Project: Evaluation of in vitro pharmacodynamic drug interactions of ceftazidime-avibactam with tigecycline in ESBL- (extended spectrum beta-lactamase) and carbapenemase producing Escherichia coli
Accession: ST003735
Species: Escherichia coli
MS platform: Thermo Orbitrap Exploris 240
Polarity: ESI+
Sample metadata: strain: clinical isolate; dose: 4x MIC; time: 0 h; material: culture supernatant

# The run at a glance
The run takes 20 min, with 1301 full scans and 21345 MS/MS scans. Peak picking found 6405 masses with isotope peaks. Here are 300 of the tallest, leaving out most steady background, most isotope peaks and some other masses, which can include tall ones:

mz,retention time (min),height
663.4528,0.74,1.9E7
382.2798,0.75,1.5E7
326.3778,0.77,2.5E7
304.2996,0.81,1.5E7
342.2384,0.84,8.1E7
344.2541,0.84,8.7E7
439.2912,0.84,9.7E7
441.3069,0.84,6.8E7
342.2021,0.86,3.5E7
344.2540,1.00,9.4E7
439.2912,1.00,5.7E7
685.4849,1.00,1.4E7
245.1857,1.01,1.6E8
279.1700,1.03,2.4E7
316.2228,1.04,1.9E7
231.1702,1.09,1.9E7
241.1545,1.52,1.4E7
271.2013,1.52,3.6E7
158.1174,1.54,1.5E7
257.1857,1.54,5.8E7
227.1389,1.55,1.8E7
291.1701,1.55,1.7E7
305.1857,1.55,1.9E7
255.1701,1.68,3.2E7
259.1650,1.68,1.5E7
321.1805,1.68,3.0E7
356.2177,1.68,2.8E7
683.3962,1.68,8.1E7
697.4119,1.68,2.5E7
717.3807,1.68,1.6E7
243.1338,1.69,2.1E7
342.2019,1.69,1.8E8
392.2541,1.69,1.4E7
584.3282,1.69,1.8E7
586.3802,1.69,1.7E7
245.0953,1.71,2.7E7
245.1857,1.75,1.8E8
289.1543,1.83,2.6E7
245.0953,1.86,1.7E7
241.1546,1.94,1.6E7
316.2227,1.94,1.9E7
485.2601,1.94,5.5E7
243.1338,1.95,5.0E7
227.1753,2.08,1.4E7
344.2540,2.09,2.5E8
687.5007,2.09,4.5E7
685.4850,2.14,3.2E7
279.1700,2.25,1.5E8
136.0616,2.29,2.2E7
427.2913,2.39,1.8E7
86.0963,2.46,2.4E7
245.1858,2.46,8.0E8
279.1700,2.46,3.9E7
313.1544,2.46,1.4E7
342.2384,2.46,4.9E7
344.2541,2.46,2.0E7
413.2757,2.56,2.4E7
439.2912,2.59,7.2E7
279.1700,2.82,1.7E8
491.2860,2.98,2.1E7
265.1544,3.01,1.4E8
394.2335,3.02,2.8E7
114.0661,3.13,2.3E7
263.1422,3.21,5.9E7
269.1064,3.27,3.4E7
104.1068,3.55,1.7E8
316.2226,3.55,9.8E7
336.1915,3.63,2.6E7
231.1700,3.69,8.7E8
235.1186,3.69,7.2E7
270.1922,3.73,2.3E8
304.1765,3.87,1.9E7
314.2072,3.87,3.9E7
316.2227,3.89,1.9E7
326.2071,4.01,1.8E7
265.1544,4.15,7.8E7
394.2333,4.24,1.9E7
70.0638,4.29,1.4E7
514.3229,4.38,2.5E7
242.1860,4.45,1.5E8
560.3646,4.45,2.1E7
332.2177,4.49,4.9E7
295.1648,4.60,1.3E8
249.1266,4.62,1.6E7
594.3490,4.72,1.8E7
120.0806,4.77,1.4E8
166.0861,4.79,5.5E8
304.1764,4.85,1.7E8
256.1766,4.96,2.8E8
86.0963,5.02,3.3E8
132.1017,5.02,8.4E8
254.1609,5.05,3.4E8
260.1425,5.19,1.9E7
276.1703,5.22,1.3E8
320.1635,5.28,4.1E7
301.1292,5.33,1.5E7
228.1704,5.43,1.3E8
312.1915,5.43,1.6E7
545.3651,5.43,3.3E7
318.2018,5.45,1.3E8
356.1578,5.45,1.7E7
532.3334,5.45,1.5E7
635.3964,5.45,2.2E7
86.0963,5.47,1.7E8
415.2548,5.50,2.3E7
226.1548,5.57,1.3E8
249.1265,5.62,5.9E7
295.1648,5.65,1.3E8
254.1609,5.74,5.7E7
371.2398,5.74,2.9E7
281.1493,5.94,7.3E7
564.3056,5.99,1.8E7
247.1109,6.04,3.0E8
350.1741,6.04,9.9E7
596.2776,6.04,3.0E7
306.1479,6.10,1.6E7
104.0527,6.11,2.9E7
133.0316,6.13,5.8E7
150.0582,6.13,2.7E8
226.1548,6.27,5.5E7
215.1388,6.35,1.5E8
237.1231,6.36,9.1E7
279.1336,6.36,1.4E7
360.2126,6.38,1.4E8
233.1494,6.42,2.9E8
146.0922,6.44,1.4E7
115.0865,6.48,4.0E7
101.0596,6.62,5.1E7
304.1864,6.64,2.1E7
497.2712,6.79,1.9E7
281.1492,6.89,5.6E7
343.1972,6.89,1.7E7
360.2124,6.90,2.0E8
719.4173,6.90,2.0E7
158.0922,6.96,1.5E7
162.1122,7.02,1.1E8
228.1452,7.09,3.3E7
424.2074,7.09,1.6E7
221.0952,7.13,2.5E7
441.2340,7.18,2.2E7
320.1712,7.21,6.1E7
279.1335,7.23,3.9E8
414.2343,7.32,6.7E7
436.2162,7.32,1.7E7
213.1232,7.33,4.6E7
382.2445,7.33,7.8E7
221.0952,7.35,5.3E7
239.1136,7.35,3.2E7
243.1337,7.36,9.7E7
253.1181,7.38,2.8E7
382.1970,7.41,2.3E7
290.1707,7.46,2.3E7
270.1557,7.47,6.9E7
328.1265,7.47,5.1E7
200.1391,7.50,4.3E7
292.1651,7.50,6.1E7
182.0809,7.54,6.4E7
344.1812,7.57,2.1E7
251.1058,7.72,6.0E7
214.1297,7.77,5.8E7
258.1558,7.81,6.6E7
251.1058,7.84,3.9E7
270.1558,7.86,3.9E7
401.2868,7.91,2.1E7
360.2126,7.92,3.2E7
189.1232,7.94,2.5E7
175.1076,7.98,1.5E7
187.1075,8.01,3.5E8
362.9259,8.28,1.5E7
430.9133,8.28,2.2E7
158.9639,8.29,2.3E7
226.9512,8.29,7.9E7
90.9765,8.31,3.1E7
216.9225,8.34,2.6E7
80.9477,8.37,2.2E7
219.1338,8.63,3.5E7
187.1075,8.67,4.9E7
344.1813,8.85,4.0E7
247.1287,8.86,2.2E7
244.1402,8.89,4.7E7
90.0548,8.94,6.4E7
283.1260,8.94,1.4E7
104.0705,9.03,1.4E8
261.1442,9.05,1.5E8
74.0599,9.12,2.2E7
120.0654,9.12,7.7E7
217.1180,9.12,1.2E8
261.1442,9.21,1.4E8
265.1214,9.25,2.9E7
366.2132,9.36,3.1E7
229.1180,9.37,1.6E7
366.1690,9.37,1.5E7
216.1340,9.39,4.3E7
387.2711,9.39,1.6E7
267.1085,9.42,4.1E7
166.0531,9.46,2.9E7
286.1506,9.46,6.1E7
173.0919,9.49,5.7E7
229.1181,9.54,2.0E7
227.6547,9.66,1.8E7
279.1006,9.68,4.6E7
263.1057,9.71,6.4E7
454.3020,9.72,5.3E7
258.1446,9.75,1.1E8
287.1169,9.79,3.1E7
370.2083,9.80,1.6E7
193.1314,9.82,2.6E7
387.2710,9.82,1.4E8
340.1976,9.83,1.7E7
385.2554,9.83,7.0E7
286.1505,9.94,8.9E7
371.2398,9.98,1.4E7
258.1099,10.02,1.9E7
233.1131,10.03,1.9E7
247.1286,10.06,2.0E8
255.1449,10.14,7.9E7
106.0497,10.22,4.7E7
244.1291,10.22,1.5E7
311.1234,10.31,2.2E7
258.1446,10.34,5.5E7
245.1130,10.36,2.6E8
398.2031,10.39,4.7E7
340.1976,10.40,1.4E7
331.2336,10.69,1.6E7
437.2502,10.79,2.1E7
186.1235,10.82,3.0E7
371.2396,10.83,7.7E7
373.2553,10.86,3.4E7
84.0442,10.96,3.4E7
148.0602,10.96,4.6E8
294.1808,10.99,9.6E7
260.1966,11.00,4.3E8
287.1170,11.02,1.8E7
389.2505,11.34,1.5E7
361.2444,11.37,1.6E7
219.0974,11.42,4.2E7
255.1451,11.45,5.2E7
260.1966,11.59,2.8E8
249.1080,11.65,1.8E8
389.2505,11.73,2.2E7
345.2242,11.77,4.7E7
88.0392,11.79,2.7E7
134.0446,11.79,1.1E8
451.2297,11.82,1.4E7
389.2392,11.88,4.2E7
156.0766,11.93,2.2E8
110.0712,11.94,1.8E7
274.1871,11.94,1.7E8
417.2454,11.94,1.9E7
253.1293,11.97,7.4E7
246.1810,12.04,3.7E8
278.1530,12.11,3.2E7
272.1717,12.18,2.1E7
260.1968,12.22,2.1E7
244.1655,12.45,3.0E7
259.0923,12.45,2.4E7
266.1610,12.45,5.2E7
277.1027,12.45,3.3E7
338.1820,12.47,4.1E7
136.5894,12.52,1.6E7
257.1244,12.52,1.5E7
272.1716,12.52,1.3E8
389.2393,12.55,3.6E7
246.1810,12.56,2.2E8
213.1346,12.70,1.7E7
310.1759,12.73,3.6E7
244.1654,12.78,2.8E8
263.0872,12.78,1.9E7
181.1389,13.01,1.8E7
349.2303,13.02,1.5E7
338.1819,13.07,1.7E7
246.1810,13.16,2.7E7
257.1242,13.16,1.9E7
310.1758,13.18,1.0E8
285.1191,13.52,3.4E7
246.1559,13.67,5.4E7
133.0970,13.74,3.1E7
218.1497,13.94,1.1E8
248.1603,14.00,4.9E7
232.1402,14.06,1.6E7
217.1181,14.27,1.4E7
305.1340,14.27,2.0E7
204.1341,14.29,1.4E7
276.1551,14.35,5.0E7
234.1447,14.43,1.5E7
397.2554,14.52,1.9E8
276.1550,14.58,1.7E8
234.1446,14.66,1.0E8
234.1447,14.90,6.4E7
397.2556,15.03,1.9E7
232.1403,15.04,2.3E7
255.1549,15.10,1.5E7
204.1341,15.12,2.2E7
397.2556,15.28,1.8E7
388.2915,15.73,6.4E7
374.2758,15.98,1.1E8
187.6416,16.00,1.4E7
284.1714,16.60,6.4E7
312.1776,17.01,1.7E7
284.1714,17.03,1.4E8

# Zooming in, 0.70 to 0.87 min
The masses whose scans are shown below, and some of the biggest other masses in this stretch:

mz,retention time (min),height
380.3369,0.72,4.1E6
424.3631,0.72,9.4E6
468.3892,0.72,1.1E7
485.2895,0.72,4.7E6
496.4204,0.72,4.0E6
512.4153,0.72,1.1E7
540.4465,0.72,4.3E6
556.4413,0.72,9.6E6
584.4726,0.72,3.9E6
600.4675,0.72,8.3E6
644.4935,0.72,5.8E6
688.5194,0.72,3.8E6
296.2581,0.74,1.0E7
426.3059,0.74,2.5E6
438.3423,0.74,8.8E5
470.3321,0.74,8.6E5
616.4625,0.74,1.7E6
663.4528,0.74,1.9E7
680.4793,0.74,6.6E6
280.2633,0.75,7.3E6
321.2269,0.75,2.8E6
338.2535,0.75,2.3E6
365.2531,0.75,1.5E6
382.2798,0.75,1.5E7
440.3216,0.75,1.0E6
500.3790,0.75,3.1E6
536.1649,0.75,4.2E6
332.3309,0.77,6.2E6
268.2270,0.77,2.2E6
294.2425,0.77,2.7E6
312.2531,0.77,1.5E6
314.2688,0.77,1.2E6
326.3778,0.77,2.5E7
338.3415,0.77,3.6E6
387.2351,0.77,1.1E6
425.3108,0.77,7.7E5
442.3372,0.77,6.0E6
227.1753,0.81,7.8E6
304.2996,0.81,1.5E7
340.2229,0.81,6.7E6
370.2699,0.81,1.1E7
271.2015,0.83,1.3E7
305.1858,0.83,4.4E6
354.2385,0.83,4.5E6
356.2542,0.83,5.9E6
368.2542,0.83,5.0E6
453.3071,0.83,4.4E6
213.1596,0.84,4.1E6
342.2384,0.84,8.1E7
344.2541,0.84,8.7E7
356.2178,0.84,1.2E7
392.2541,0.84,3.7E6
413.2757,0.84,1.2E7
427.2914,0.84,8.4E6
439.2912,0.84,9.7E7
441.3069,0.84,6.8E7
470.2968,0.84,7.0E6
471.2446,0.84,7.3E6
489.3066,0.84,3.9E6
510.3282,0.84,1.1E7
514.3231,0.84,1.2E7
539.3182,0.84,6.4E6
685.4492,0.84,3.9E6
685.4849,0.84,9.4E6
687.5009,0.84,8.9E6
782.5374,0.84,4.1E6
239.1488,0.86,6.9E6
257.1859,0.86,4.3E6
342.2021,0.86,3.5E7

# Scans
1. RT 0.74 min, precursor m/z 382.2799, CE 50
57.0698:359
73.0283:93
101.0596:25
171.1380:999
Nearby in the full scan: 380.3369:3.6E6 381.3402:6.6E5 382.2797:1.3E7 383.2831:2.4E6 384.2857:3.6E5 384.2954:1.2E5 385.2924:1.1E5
[M+NH4]+ of C18H36O7; best candidate, uncertain: CCCCCCCC(=O)OCCOCCOCCOCCOCCO. Likely class: Fatty Acyls.
Peak formulas, by exact mass:
- 57.0698: C4H9+
- 73.0283: C3H5O2+
- 171.1380: C10H19O2+
Chance of each structure for C18H36O7 [M+NH4]+:
- CCCCCCCC(=O)OCCOCCOCCOCCOCCO, p=0.67
- none of these, p=0.33

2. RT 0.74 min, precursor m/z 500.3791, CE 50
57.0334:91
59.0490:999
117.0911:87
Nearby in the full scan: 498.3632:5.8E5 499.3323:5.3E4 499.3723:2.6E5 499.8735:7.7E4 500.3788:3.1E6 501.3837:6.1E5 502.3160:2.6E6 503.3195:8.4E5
Likely PPG (8), CC(O)COC(C)COC(C)COC(C)COC(C)COC(C)COC(C)COC(C)CO (C24H50O9, [M+NH4]+).
Peak formulas, by exact mass:
- 57.0334: C3H5O+
- 59.0490: C3H7O+
- 117.0911: C6H13O2+
Chance of each structure for C24H50O9 [M+NH4]+:
- PPG (8), CC(O)COC(C)COC(C)COC(C)COC(C)COC(C)COC(C)COC(C)CO, p=0.70
- CC(O)COC(C)COC(C)COC(C)COCC(C)OCC(C)OCC(C)OCC(C)O, p=0.06
- none of these, p=0.24

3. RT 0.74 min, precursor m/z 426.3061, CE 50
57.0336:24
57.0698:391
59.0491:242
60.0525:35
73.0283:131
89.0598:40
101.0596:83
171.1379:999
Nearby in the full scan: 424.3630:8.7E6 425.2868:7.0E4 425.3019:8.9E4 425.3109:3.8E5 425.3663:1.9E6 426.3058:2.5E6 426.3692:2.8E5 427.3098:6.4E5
Likely formula C20H40O8 ([M+NH4]+, ion C20H44NO8+).
Peak formulas, by exact mass:
- 57.0698: C4H9+
- 59.0491: C3H7O+
- 73.0283: C3H5O2+
- 89.0598: C4H9O2+
- 101.0596: C5H9O2+
- 171.1379: C10H19O2+
Chance of each structure for C20H40O8 [M+NH4]+:
- CCCCC(CC)C(=O)OCCOCCOCCOCCOCCOCCO, p=0.46
- none of these, p=0.54

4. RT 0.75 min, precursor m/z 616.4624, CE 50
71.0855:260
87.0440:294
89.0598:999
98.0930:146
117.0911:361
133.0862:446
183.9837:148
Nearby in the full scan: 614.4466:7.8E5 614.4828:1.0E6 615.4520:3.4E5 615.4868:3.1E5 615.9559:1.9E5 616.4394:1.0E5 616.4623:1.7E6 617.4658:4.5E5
Likely formula C30H62O11 ([M+NH4]+, ion C30H66NO11+).
Peak formulas, by exact mass:
- 71.0855: C5H11+
- 87.0440: C4H7O2+
- 89.0598: C4H9O2+
- 117.0911: C6H13O2+
- 133.0862: C6H13O3+
Chance of each structure for C30H62O11 [M+NH4]+:
- CCCCCCCCCCOCCOCCOCCOCCOCCOCCOCCOCCOCCOCCO, p=0.20
- none of these, p=0.80

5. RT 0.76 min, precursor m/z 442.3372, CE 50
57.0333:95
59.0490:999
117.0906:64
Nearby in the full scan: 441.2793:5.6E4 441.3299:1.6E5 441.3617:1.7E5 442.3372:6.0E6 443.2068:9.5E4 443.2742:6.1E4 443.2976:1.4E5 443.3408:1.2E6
[M+NH4]+ of C21H44O8; best candidate, uncertain: PPG (7), CC(O)COC(C)COC(C)COC(C)COC(C)COC(C)COC(C)CO.
Peak formulas, by exact mass:
- 57.0333: C3H5O+
- 59.0490: C3H7O+
- 117.0906: C6H13O2+
Chance of each structure for C21H44O8 [M+NH4]+:
- PPG (7), CC(O)COC(C)COC(C)COC(C)COC(C)COC(C)COC(C)CO, p=0.64
- none of these, p=0.36

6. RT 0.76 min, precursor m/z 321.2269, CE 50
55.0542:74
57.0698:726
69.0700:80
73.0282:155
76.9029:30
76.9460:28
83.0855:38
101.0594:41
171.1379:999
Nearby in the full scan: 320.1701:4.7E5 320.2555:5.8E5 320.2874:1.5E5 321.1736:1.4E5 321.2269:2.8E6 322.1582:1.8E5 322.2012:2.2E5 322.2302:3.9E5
Composition C16H33O6+; not identified further.
Peak formulas, by exact mass:
- 55.0542: C4H7+
- 57.0698: C4H9+
- 69.0700: C5H9+
- 73.0282: C3H5O2+
- 101.0594: C5H9O2+
- 171.1379: C10H19O2+ loss of C6H14O4
Chance of each structure for C16H32O6 [M+H]+:
- 2-[2-[2-(2-hydroxyethoxy)ethoxy]ethoxy]ethyl octanoate, CCCCCCCC(=O)OCCOCCOCCOCCO, p=0.11
- CCCCC(CC)C(=O)OCCOCCOCCOCCO, p=0.04
- none of these, p=0.85

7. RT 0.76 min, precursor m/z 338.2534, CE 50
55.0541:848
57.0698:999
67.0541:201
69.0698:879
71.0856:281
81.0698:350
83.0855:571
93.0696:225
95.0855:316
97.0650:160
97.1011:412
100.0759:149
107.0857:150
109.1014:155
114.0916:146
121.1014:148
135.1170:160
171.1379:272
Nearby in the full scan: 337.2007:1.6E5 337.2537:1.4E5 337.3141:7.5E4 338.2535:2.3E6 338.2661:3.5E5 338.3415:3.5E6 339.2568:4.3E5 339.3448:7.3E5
Ion formula probably C16H36NO6+. The spectrum may be mixed.
Peak formulas, by exact mass:
- 55.0541: C4H7+
- 57.0698: C4H9+
- 67.0541: C5H7+
- 69.0698: C5H9+
- 71.0856: C5H11+
- 81.0698: C6H9+
- 83.0855: C6H11+
- 93.0696: C7H9+
- 95.0855: C7H11+
- 97.0650: C6H9O+
- 97.1011: C7H13+
- 107.0857: C8H11+
- 109.1014: C8H13+
- 121.1014: C9H13+
- 135.1170: C10H15+
- 171.1379: C10H19O2+

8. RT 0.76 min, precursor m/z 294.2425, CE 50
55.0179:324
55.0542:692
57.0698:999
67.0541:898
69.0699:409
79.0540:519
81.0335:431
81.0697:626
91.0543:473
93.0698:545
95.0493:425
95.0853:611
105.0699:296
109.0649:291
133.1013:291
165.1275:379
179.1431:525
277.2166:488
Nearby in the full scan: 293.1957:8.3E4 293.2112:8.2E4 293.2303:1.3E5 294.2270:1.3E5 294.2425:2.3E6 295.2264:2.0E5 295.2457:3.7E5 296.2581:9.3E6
Composition C18H32NO2+; not identified further.
Peak formulas, by exact mass:
- 55.0179: C3H3O+
- 55.0542: C4H7+
- 57.0698: C4H9+
- 67.0541: C5H7+
- 69.0699: C5H9+
- 79.0540: C6H7+
- 81.0335: C5H5O+
- 81.0697: C6H9+
- 91.0543: C7H7+
- 93.0698: C7H9+
- 95.0493: C6H7O+ loss of C12H25NO
- 95.0853: C7H11+ loss of C11H21NO2
- 105.0699: C8H9+ loss of C10H23NO2
- 109.0649: C7H9O+ loss of C11H23NO
- 133.1013: C10H13+ loss of C8H19NO2
- 165.1275: C11H17O+ loss of C7H15NO
- 179.1431: C12H19O+ loss of C6H13NO
- 277.2166: C18H29O2+ loss of NH3

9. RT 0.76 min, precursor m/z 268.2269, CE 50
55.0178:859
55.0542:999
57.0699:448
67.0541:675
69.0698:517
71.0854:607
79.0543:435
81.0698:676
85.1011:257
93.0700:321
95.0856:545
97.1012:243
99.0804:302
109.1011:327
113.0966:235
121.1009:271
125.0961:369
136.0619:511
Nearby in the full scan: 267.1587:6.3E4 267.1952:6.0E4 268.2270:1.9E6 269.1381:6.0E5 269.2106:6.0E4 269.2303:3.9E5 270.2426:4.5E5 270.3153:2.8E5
Composition C16H30NO2+; not identified further.
Peak formulas, by exact mass:
- 55.0178: C3H3O+
- 55.0542: C4H7+
- 57.0699: C4H9+
- 67.0541: C5H7+
- 69.0698: C5H9+ loss of C11H21NO2
- 71.0854: C5H11+ loss of C11H19NO2
- 79.0543: C6H7+ loss of C10H23NO2
- 81.0698: C6H9+ loss of C10H21NO2
- 85.1011: C6H13+ loss of C10H17NO2
- 93.0700: C7H9+ loss of C9H21NO2
- 95.0856: C7H11+ loss of C9H19NO2
- 97.1012: C7H13+ loss of C9H17NO2
- 99.0804: C6H11O+ loss of C10H19NO
- 109.1011: C8H13+ loss of C8H17NO2
- 113.0966: C7H13O+ loss of C9H17NO
- 121.1009: C9H13+ loss of C7H17NO2
- 125.0961: C8H13O+ loss of C8H17NO

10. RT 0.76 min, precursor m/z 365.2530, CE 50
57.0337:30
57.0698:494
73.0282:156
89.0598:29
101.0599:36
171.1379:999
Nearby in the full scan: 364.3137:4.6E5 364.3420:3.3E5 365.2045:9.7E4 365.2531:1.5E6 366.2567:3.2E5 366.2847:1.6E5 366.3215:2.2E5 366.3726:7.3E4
Elutes with scan 1, and together they fit one molecule, C18H36O7, as [M+NH4]+ there and [M+H]+ here. The ion is then C18H37O7+.
Peak formulas, by exact mass:
- 57.0698: C4H9+
- 73.0282: C3H5O2+
- 171.1379: C10H19O2+ loss of C8H18O5
Chance of each structure for C18H36O7 [M+H]+:
- CCCCC(CC)C(=O)OCCOCCOCCOCCOCCO, p=0.49
- none of these, p=0.51

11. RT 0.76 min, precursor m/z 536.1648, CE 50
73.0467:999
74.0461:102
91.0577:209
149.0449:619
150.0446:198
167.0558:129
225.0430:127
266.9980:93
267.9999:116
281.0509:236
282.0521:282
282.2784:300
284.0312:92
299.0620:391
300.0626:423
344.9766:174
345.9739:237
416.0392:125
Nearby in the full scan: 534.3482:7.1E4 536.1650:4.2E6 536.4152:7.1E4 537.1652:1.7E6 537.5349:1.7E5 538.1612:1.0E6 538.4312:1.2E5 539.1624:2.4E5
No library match. Formula: undetermined. Small ions: 167.0558 C6H7N4O2+.

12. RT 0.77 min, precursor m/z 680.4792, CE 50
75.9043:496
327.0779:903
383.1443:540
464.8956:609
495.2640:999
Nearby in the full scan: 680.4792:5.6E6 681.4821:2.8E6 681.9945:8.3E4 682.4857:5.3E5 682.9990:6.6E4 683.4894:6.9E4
Composition C42H67NO4P+; not identified further. Another ion of the same compound would help confirm this.

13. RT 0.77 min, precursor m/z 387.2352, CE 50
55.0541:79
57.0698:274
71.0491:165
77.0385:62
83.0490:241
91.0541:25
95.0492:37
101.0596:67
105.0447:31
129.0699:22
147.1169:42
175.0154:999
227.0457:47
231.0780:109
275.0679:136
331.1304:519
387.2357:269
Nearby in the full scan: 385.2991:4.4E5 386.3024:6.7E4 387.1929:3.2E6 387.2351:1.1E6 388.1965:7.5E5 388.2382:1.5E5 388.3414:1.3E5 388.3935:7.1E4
Elutes with scan 1, and together they fit one molecule, C18H36O7, as [M+NH4]+ there and [M+Na]+ here. So this ion is probably C18H36NaO7+.

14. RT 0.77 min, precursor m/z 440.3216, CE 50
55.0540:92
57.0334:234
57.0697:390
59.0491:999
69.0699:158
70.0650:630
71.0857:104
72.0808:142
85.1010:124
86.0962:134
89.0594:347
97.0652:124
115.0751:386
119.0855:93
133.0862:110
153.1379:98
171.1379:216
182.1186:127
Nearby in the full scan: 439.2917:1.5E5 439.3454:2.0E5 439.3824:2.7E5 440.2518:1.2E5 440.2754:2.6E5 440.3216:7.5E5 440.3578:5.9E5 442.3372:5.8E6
Ion formula probably C21H46NO8+. The call may need more than this one scan. The spectrum may be mixed.
Peak formulas, by exact mass:
- 55.0540: C4H7+
- 57.0334: C3H5O+
- 57.0697: C4H9+
- 59.0491: C3H7O+
- 69.0699: C5H9+
- 71.0857: C5H11+
- 85.1010: C6H13+
- 89.0594: C4H9O2+
- 97.0652: C6H9O+
- 115.0751: C6H11O2+
- 119.0855: C9H11+
- 133.0862: C6H13O3+
- 171.1379: C10H19O2+

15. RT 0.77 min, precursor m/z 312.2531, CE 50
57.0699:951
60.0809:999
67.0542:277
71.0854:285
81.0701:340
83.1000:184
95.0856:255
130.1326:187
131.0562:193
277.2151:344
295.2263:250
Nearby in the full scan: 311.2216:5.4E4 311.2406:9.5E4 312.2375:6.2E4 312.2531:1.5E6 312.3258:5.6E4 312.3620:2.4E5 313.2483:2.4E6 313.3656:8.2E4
Composition C18H34NO3+; not identified further.
Peak formulas, by exact mass:
- 57.0699: C4H9+
- 67.0542: C5H7+
- 71.0854: C5H11+
- 81.0701: C6H9+
- 95.0856: C7H11+
- 277.2151: C18H29O2+ loss of H2O + NH3
- 295.2263: C18H31O3+ loss of NH3

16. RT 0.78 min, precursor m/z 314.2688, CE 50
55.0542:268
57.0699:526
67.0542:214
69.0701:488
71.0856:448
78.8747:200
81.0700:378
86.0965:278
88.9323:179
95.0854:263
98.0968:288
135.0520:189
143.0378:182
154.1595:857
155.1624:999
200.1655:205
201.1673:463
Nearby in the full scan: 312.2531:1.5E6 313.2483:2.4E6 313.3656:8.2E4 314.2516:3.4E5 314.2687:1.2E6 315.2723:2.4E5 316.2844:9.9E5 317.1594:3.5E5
Composition C18H36NO3+; not identified further.
Peak formulas, by exact mass:
- 55.0542: C4H7+
- 57.0699: C4H9+
- 67.0542: C5H7+
- 69.0701: C5H9+
- 71.0856: C5H11+
- 81.0700: C6H9+
- 86.0965: C5H12N+
- 95.0854: C7H11+
- 98.0968: C6H12N+
- 154.1595: C10H20N+ loss of C8H16O3

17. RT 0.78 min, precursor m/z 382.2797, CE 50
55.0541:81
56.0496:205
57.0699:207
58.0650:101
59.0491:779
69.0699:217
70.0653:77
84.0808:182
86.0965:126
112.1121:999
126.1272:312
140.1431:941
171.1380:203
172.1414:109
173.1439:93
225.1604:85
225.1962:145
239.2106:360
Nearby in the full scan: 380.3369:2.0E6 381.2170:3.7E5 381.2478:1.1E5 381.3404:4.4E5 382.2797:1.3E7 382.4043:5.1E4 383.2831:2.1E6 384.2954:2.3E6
Composition C18H40NO7+; not identified further. This scan alone may not settle the call.
Peak formulas, by exact mass:
- 55.0541: C4H7+
- 57.0699: C4H9+
- 59.0491: C3H7O+
- 69.0699: C5H9+
- 171.1380: C10H19O2+

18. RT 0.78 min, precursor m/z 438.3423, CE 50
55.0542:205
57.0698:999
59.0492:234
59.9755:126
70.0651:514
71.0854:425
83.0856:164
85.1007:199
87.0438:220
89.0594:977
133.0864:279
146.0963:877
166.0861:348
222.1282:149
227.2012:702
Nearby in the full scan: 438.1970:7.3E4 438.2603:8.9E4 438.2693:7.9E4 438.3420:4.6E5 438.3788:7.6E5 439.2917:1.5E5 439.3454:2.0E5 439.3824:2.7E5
Composition C22H48NO7+; not identified further. This scan alone may not settle the call. The spectrum may be mixed.
Peak formulas, by exact mass:
- 55.0542: C4H7+
- 57.0698: C4H9+
- 59.0492: C3H7O+
- 71.0854: C5H11+
- 83.0856: C6H11+
- 85.1007: C6H13+
- 87.0438: C4H7O2+
- 89.0594: C4H9O2+
- 133.0864: C6H13O3+
- 166.0861: C9H12NO2+
- 227.2012: C14H27O2+

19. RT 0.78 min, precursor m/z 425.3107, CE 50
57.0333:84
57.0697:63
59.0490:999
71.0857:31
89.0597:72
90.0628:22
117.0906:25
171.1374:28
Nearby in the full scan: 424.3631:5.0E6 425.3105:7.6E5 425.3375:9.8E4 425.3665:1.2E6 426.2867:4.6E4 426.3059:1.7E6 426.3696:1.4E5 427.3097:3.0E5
Elutes with scan 5, and the two masses fit one molecule, C21H44O8, as [M+NH4]+ there and [M+H]+ here. [M+H]+ of C21H44O8: PPG (7), CC(O)COC(C)COC(C)COC(C)COC(C)COC(C)COC(C)CO.
Peak formulas, by exact mass:
- 57.0333: C3H5O+
- 57.0697: C4H9+
- 59.0490: C3H7O+
- 89.0597: C4H9O2+ (*COC(C)CO)
Chance of each structure for C21H44O8 [M+H]+:
- PPG (7), CC(O)COC(C)COC(C)COC(C)COC(C)COC(C)COC(C)CO, p=0.94
- none of these, p=0.06

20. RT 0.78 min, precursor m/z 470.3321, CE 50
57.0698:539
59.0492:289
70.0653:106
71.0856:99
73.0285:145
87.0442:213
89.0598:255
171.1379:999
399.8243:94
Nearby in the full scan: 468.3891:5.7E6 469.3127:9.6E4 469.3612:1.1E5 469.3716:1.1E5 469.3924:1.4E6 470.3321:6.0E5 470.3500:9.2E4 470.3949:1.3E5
Ion formula probably C22H48NO9+. Another ion of the same compound would help confirm this.
Peak formulas, by exact mass:
- 57.0698: C4H9+
- 59.0492: C3H7O+
- 70.0653: C4H8N+
- 71.0856: C5H11+
- 73.0285: C3H5O2+
- 87.0442: C4H7O2+
- 89.0598: C4H9O2+
- 171.1379: C10H19O2+

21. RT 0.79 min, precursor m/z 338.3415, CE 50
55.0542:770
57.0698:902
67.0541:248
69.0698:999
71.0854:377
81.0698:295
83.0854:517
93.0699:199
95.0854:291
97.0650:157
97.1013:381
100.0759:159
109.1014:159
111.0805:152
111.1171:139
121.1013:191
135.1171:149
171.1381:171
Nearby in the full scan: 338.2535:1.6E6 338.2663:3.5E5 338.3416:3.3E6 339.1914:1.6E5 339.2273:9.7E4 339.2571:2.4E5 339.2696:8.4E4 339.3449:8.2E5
Likely formula C22H43NO ([M+H]+, ion C22H44NO+).
Peak formulas, by exact mass:
- 55.0542: C4H7+
- 57.0698: C4H9+
- 67.0541: C5H7+
- 69.0698: C5H9+
- 71.0854: C5H11+
- 81.0698: C6H9+
- 83.0854: C6H11+
- 93.0699: C7H9+
- 95.0854: C7H11+
- 97.0650: C6H9O+
- 97.1013: C7H13+
- 100.0759: C5H10NO+
- 109.1014: C8H13+
- 111.0805: C7H11O+
- 111.1171: C8H15+
- 121.1013: C9H13+
- 135.1171: C10H15+

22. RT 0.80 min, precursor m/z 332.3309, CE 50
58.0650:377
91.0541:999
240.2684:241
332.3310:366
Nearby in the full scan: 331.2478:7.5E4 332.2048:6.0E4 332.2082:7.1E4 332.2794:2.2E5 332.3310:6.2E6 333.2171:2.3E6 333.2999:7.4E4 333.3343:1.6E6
Composition C23H42N+; not identified further.
Peak formulas, by exact mass:
- 58.0650: C3H8N+
- 91.0541: C7H7+
- 240.2684: C16H34N+ loss of C7H8
- 332.3310: C23H42N+ precursor

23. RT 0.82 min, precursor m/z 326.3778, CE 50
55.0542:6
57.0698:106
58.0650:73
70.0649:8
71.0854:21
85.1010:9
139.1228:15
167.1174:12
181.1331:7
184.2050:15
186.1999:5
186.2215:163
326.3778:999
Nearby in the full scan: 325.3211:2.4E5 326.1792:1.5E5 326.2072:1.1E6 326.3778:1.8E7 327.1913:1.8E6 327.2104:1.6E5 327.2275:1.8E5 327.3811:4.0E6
Composition C22H48N+; not identified further.
Peak formulas, by exact mass:
- 57.0698: C4H9+
- 58.0650: C3H8N+
- 71.0854: C5H11+
- 85.1010: C6H13+
- 184.2050: C12H26N+ loss of C10H22
- 186.2215: C12H28N+ loss of C10H20
- 326.3778: C22H48N+ precursor

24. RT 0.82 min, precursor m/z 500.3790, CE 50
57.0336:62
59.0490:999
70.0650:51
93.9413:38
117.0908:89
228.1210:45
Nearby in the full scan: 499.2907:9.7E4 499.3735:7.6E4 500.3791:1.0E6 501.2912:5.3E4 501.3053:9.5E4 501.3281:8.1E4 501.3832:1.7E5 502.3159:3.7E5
[M+NH4]+ of C24H50O9; best candidate, uncertain: PPG (8), CC(O)COC(C)COC(C)COC(C)COC(C)COC(C)COC(C)COC(C)CO.
Peak formulas, by exact mass:
- 57.0336: C3H5O+
- 59.0490: C3H7O+
- 117.0908: C6H13O2+
Chance of each structure for C24H50O9 [M+NH4]+:
- PPG (8), CC(O)COC(C)COC(C)COC(C)COC(C)COC(C)COC(C)COC(C)CO, p=0.70
- CC(O)COC(C)COC(C)COC(C)COCC(C)OCC(C)OCC(C)OCC(C)O, p=0.06
- none of these, p=0.24

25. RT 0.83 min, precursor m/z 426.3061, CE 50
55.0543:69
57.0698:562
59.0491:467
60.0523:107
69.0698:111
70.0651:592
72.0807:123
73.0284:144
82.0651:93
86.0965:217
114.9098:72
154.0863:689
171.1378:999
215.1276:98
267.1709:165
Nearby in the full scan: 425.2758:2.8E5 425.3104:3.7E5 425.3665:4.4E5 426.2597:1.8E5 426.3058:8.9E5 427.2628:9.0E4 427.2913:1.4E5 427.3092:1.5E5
Ion formula probably C20H44NO8+. This scan alone may not settle the call.
Peak formulas, by exact mass:
- 55.0543: C4H7+
- 57.0698: C4H9+
- 59.0491: C3H7O+
- 69.0698: C5H9+
- 73.0284: C3H5O2+
- 154.0863: C8H12NO2+
- 171.1378: C10H19O2+
- 215.1276: C11H19O4+

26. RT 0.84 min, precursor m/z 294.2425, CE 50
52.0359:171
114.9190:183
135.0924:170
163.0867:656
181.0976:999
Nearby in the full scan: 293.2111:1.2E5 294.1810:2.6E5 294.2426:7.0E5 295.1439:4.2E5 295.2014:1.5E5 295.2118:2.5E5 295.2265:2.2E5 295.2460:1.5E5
Ion formula probably C18H32NO2+. Much of the strong signal is not assigned to this ion.

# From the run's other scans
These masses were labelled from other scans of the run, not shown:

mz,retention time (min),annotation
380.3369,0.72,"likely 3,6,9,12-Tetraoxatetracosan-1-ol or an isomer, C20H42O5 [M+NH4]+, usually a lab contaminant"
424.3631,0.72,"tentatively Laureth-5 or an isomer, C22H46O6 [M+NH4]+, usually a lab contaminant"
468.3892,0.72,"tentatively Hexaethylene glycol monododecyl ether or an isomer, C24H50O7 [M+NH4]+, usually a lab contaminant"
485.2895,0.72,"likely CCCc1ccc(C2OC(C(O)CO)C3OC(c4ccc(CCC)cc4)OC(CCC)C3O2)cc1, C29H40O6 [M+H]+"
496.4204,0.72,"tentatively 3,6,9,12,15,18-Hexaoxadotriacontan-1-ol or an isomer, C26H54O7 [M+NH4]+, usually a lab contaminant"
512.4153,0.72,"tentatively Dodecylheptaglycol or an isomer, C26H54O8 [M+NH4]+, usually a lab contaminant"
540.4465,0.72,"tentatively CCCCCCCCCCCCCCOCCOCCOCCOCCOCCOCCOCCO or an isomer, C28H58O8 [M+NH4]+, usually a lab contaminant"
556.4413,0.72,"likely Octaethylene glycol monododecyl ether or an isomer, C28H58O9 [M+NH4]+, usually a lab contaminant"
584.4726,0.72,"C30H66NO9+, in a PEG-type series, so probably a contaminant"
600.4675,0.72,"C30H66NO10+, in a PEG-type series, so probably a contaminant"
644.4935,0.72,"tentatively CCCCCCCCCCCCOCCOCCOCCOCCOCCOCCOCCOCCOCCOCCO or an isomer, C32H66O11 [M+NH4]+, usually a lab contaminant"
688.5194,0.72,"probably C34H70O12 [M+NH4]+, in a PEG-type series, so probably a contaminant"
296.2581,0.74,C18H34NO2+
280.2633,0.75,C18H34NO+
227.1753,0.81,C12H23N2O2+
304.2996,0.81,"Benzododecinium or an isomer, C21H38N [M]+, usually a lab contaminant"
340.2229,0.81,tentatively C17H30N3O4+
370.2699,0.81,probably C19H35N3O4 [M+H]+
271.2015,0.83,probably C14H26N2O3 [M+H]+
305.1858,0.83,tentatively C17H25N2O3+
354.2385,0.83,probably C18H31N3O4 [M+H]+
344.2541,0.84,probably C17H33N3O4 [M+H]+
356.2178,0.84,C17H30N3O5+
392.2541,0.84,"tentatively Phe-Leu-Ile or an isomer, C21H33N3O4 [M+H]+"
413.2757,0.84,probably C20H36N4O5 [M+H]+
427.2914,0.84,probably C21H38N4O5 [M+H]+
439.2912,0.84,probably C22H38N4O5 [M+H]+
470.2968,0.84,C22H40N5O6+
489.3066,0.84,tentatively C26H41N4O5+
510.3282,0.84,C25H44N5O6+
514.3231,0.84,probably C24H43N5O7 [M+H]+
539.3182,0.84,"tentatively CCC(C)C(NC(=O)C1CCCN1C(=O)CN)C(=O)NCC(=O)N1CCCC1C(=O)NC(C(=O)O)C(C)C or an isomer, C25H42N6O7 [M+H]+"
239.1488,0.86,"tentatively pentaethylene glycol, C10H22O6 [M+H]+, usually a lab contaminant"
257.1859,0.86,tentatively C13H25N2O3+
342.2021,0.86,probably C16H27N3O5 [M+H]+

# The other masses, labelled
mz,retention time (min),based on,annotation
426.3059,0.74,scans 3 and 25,probably C20H40O8 [M+NH4]+
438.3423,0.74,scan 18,probably C22H48NO7+ (the spectrum may be mixed)
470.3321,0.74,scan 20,tentatively C22H48NO9+
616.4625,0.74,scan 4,probably C30H62O11 [M+NH4]+
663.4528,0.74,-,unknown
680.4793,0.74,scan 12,probably C42H67NO4P+
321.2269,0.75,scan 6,C16H33O6+
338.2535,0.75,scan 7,tentatively C16H36NO6+ (the spectrum may be mixed)
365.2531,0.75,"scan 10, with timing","probably [M+H]+ of the molecule that gives 382.2798 (tentatively CCCCCCCC(=O)OCCOCCOCCOCCOCCO), usually a lab contaminant"
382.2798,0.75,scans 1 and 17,"tentatively CCCCCCCC(=O)OCCOCCOCCOCCOCCO, C18H36O7 [M+NH4]+, usually a lab contaminant"
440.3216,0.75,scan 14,tentatively C21H46NO8+ (the spectrum may be mixed)
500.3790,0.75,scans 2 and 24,"likely PPG (8), C24H50O9 [M+NH4]+, usually a lab contaminant"
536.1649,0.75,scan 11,unknown
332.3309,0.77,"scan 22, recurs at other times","C23H42N+ (perhaps background, or a peak's tail)"
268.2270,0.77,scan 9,C16H30NO2+
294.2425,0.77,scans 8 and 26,C18H32NO2+
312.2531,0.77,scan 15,C18H34NO3+
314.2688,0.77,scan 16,C18H36NO3+
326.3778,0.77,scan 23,C22H48N+
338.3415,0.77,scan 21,probably C22H43NO [M+H]+
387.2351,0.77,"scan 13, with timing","probably [M+Na]+ of the molecule that gives 382.2798 (tentatively CCCCCCCC(=O)OCCOCCOCCOCCOCCO), usually a lab contaminant"
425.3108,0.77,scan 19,"PPG (7), C21H44O8 [M+H]+, usually a lab contaminant"
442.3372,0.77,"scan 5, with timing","probably [M+NH4]+ of the molecule that gives 425.3108 (PPG (7)), usually a lab contaminant"
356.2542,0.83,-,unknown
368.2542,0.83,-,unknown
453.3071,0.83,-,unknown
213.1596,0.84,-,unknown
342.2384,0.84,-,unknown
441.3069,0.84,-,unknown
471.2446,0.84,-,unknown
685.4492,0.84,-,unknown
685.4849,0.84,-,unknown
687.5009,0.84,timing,probably [2M+H]+ of the molecule that gives 344.2541 (C17H33N3O4)
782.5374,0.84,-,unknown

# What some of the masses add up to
- At 0.75 min, 3 masses probably come from one molecule, tentatively CCCCCCCC(=O)OCCOCCOCCOCCOCCO (C18H36O7), usually a lab contaminant: 382.2798 [M+NH4]+, 365.2531 [M+H]+ and 387.2351 [M+Na]+.
- At 0.77 min, 2 masses probably come from one molecule, PPG (7) (C21H44O8), usually a lab contaminant: 425.3108 [M+H]+ and 442.3372 [M+NH4]+.
- At 0.84 min, 2 masses probably come from one molecule, C17H33N3O4: 344.2541 [M+H]+ and 687.5009 [2M+H]+.